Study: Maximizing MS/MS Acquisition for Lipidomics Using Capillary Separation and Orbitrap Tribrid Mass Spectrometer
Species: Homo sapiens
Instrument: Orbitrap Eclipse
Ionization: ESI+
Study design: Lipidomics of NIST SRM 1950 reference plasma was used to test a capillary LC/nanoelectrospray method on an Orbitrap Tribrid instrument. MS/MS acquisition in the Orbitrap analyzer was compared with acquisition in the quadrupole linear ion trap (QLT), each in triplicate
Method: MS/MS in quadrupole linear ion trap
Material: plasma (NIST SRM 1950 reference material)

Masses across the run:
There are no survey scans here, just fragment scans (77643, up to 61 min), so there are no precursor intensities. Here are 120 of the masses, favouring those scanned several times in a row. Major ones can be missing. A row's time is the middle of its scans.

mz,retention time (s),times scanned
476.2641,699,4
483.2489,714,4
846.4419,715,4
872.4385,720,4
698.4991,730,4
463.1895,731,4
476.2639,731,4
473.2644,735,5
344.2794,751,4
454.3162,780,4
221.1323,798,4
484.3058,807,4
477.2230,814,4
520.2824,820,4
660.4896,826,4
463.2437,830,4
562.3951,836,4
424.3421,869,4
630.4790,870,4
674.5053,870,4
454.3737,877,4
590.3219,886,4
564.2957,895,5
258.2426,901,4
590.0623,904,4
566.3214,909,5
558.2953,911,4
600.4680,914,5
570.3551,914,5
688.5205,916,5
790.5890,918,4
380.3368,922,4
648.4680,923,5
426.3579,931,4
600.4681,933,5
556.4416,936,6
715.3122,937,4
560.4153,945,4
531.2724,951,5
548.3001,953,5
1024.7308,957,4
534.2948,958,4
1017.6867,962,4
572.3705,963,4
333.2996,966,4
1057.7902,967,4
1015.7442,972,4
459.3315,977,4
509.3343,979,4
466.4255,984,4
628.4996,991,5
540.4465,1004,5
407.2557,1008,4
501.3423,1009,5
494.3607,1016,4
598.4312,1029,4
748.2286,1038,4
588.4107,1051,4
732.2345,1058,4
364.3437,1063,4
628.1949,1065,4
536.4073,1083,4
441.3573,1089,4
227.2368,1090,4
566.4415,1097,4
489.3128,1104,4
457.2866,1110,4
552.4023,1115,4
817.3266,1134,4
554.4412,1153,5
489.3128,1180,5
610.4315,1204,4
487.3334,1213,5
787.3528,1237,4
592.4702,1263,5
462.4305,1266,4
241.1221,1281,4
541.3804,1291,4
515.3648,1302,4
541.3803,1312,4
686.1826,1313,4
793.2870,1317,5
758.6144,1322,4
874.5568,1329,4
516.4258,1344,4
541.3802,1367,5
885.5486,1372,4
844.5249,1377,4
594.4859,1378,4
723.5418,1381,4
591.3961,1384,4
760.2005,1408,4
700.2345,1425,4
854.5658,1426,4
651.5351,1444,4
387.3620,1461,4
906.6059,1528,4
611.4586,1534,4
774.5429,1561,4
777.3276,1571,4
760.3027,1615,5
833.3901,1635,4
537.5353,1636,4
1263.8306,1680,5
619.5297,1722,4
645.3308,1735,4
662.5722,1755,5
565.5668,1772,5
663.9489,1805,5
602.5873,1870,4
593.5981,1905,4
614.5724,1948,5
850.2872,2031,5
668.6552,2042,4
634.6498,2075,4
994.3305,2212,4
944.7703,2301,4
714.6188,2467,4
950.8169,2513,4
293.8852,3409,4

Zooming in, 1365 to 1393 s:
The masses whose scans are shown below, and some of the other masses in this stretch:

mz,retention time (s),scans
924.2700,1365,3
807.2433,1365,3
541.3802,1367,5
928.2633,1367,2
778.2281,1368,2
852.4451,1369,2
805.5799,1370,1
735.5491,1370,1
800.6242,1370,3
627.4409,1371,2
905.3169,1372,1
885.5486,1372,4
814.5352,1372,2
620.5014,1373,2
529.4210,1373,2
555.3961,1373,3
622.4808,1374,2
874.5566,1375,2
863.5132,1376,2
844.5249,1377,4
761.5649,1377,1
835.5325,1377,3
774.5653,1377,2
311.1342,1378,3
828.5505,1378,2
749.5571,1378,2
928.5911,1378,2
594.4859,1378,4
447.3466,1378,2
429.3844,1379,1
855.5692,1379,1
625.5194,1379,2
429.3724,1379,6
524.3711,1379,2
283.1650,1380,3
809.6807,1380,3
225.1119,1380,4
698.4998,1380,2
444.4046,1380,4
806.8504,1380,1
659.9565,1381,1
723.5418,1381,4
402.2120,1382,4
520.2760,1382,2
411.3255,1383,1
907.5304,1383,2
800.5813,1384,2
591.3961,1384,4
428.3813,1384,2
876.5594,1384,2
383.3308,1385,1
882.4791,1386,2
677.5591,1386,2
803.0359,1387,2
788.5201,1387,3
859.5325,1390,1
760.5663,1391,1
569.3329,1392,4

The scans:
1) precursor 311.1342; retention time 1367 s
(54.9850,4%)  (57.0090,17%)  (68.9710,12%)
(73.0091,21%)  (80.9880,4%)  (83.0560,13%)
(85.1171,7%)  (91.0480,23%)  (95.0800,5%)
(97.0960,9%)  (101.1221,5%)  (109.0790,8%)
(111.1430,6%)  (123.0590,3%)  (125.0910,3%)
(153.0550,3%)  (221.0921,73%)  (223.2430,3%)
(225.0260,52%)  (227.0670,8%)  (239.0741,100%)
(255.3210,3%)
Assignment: Reads as siloxane background ion. A better scan would help confirm this.

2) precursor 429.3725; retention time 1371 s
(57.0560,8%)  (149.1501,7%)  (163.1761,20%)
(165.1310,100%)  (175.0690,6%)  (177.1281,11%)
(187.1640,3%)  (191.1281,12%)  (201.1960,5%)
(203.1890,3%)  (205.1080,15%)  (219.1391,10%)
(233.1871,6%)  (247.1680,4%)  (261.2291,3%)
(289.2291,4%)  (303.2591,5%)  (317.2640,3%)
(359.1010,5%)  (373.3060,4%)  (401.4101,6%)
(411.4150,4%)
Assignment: Ion formula C29H49O2+; adduct and structure open. A better scan would help confirm this. Some main peaks are unassigned, so the spectrum may be mixed.

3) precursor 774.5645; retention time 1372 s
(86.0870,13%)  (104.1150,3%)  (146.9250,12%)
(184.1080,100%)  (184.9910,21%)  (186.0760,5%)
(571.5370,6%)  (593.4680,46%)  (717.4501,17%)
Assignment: Best ion formula, uncertain: C42H81NO9P+.
Fragment ions:
- 593.4680: C36H66O4P+
- 186.0760: C8H12NO4+

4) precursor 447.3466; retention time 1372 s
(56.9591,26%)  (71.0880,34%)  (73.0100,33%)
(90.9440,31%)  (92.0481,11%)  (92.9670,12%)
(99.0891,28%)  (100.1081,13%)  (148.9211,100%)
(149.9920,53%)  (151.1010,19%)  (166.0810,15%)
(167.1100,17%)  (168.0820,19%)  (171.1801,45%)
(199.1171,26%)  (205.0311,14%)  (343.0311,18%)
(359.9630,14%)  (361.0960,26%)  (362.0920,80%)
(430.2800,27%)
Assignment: Best ion formula, uncertain: C28H47O4+. Some main peaks are unassigned, so the spectrum may be mixed.

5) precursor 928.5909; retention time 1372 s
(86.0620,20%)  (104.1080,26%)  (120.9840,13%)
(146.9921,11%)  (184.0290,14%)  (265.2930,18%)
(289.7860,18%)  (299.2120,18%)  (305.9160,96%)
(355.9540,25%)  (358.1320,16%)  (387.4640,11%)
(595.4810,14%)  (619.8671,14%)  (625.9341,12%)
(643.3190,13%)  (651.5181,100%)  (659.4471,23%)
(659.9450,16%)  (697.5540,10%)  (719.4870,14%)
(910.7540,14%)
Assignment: Tentatively the lipid PI 40:6 (C49H83O13P, [M+NH4]+).

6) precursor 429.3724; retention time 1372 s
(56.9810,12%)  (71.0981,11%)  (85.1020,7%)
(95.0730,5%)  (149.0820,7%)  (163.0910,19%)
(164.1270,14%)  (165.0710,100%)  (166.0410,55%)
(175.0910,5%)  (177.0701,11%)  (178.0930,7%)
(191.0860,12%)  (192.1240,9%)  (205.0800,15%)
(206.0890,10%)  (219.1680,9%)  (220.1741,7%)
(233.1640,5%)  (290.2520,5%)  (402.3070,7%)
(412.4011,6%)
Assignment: Best ion formula, uncertain: C29H49O2+. A better scan would help confirm this.

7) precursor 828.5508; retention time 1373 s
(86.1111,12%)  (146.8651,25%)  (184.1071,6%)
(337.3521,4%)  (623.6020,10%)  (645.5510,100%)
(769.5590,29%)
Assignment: Ion C46H80NNaO8P+, likely [M+Na]+ of C46H80NO8P; structure open. A better scan would help confirm this.

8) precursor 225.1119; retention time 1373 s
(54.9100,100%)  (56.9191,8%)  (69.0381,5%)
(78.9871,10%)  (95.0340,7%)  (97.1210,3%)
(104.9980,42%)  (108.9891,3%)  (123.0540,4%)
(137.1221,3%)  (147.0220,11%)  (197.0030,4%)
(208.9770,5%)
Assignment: Ion formula C12H17O4+; adduct and structure open. A better scan would help confirm this.

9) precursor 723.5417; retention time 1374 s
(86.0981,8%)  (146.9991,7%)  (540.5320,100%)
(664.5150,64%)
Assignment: Best ion formula, uncertain: C39H77N2NaO6P+. A better scan would help confirm this.
Fragment ions:
- 540.5320: C34H70NO3+

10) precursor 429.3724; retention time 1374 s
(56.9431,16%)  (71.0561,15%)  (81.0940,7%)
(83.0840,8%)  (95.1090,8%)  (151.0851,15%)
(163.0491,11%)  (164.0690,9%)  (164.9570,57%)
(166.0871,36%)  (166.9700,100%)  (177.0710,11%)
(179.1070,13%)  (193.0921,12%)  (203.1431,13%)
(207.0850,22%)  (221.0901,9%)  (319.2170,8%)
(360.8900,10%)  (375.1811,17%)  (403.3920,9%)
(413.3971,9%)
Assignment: Ion formula C29H49O2+; adduct and structure open. A better scan would help confirm this. Some main peaks are unassigned, so the spectrum may be mixed.

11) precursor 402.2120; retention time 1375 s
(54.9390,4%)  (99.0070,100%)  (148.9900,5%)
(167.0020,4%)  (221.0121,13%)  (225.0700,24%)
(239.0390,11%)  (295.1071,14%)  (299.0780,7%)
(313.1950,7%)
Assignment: Best ion formula, uncertain: C19H32NO8+. A better scan would help confirm this.
Fragment ions:
- 99.0070: C4H3O3+

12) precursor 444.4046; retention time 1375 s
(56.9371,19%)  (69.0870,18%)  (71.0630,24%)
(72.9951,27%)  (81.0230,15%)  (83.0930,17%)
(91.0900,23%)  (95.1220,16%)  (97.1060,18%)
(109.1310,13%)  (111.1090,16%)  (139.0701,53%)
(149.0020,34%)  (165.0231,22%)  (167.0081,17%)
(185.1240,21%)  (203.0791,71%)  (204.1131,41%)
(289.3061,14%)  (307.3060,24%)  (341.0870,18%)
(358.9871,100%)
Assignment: Best ion formula, uncertain: C26H54NO4+. Some main peaks are unassigned, so the spectrum may be mixed.

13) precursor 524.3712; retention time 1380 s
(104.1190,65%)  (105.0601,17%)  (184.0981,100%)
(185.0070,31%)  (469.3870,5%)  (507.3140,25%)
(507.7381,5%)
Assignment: Ion formula C26H55NO7P+; adduct and structure open. A better scan would help confirm this.

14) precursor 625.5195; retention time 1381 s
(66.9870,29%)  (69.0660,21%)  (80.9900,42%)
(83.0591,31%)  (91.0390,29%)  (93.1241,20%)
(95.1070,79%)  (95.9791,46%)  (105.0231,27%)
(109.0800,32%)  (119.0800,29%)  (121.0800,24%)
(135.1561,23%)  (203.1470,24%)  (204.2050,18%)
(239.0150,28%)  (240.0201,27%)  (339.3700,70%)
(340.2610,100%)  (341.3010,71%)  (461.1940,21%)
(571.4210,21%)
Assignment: Best ion formula, uncertain: C41H69O4+. Some main peaks are unassigned, so the spectrum may be mixed.

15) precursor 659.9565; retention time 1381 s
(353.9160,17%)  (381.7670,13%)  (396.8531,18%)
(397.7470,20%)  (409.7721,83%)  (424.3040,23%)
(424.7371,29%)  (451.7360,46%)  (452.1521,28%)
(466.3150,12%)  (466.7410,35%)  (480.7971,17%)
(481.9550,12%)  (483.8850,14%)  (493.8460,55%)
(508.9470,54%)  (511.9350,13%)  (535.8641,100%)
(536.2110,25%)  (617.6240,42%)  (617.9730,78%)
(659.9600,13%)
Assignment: Reads as inorganic or metal-containing ion.

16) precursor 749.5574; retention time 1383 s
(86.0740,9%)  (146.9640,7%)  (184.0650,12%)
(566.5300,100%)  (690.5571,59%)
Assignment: Best ion formula, uncertain: C41H79N2NaO6P+. A better scan would help confirm this.
Fragment ions:
- 566.5300: C39H68NO+

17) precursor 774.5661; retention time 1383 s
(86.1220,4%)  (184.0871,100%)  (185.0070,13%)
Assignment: Best ion formula, uncertain: C42H81NO9P+. A better scan would help confirm this.
Fragment ions:
- 185.0070: C7H5O6+
- 184.0871: C13H12O+•

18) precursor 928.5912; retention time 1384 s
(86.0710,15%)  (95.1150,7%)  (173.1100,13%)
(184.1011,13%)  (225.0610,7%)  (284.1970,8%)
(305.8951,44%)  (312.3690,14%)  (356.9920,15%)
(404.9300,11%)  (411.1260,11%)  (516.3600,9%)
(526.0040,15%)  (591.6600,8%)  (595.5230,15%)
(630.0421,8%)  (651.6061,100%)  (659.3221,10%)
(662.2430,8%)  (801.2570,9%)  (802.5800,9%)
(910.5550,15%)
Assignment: Best ion formula, uncertain: C49H87NO13P+.
Fragment ions:
- 910.5550: C49H83O13P+•
- 651.6061: C45H79O2+
- 516.3600: C31H51NO3P+
- 284.1970: C12H31NO4P+

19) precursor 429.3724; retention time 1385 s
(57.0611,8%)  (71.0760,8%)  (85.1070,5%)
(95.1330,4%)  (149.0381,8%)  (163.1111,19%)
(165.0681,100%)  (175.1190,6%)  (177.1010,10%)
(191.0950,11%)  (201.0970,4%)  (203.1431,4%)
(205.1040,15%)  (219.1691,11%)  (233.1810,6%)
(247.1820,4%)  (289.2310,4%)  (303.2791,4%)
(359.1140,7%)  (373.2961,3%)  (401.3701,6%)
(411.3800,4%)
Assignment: Ion formula C29H49O2+; adduct and structure open. A better scan would help confirm this. Some main peaks are unassigned, so the spectrum may be mixed.

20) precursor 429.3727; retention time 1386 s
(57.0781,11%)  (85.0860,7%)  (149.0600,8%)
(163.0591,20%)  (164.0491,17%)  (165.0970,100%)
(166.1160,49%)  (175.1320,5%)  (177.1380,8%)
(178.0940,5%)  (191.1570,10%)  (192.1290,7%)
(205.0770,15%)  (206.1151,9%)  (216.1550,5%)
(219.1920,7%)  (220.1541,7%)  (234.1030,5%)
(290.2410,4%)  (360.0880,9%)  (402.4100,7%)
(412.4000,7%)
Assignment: Ion formula C29H49O2+; adduct and structure open. A better scan would help confirm this. Some main peaks are unassigned, so the spectrum may be mixed.

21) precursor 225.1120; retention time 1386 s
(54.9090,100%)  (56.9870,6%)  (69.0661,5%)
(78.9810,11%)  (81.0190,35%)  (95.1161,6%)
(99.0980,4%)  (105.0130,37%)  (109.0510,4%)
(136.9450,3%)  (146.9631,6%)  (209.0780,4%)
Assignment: Ion formula C12H17O4+; adduct and structure open. A better scan would help confirm this.

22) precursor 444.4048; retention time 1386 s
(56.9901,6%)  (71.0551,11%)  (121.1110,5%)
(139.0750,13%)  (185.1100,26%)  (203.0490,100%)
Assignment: Ion formula C26H54NO4+; adduct and structure open. A better scan would help confirm this.

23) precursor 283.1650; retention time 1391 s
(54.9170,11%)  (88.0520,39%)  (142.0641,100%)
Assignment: Best ion formula, uncertain: C14H23N2O4+. A better scan would help confirm this.
Candidates for C7H11NO2 [2M+H]+, with the chance of each:
- 1-morpholin-4-ylprop-2-en-1-one, C=CC(=O)N1CCOCC1 (0.24)
- other (0.76)
Fragment ions:
- 142.0641: C10H8N+

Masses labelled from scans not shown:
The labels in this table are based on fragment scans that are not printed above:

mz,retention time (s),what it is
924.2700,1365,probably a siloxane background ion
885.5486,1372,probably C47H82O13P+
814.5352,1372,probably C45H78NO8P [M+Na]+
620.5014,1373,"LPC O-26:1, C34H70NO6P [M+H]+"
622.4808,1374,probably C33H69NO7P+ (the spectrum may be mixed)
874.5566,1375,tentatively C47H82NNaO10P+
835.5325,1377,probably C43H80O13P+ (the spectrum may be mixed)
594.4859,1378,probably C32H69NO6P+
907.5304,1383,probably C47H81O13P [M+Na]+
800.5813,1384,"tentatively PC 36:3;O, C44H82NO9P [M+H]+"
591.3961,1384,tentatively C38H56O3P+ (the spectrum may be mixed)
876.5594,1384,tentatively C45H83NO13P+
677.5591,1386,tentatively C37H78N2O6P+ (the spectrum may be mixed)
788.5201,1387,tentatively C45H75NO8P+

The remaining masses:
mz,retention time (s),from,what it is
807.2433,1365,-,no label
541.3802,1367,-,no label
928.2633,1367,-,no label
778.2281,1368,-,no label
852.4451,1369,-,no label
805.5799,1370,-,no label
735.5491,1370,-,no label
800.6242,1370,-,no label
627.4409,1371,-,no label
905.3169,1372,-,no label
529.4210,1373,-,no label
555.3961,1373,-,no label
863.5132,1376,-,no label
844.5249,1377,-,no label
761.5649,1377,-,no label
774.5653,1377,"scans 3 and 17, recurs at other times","tentatively C42H81NO9P+ (perhaps background, or a peak's tail)"
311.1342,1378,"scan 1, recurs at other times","probably a siloxane background ion (perhaps background, or a peak's tail)"
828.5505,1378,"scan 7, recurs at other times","probably C46H80NO8P [M+Na]+ (perhaps background, or a peak's tail)"
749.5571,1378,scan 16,tentatively C41H79N2NaO6P+
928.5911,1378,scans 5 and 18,"tentatively PI 40:6, C49H83O13P [M+NH4]+"
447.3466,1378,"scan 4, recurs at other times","tentatively C28H47O4+ (the spectrum may be mixed) (perhaps background, or a peak's tail)"
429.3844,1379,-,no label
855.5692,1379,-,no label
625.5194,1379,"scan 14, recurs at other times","tentatively C41H69O4+ (the spectrum may be mixed) (perhaps background, or a peak's tail)"
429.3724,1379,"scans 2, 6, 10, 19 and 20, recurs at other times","probably C29H49O2+ (the spectrum may be mixed) (perhaps background, or a peak's tail)"
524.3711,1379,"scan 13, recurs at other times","probably C26H55NO7P+ (perhaps background, or a peak's tail)"
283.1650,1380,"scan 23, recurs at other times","tentatively C14H23N2O4+ (perhaps background, or a peak's tail)"
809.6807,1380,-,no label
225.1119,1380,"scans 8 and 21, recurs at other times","probably C12H17O4+ (perhaps background, or a peak's tail)"
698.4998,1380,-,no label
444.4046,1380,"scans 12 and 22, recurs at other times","tentatively C26H54NO4+ (the spectrum may be mixed) (perhaps background, or a peak's tail)"
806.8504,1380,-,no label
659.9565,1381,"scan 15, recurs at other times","probably an inorganic or metal-containing ion (perhaps background, or a peak's tail)"
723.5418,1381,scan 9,tentatively C39H77N2NaO6P+
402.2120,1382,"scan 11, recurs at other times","tentatively C19H32NO8+ (perhaps background, or a peak's tail)"
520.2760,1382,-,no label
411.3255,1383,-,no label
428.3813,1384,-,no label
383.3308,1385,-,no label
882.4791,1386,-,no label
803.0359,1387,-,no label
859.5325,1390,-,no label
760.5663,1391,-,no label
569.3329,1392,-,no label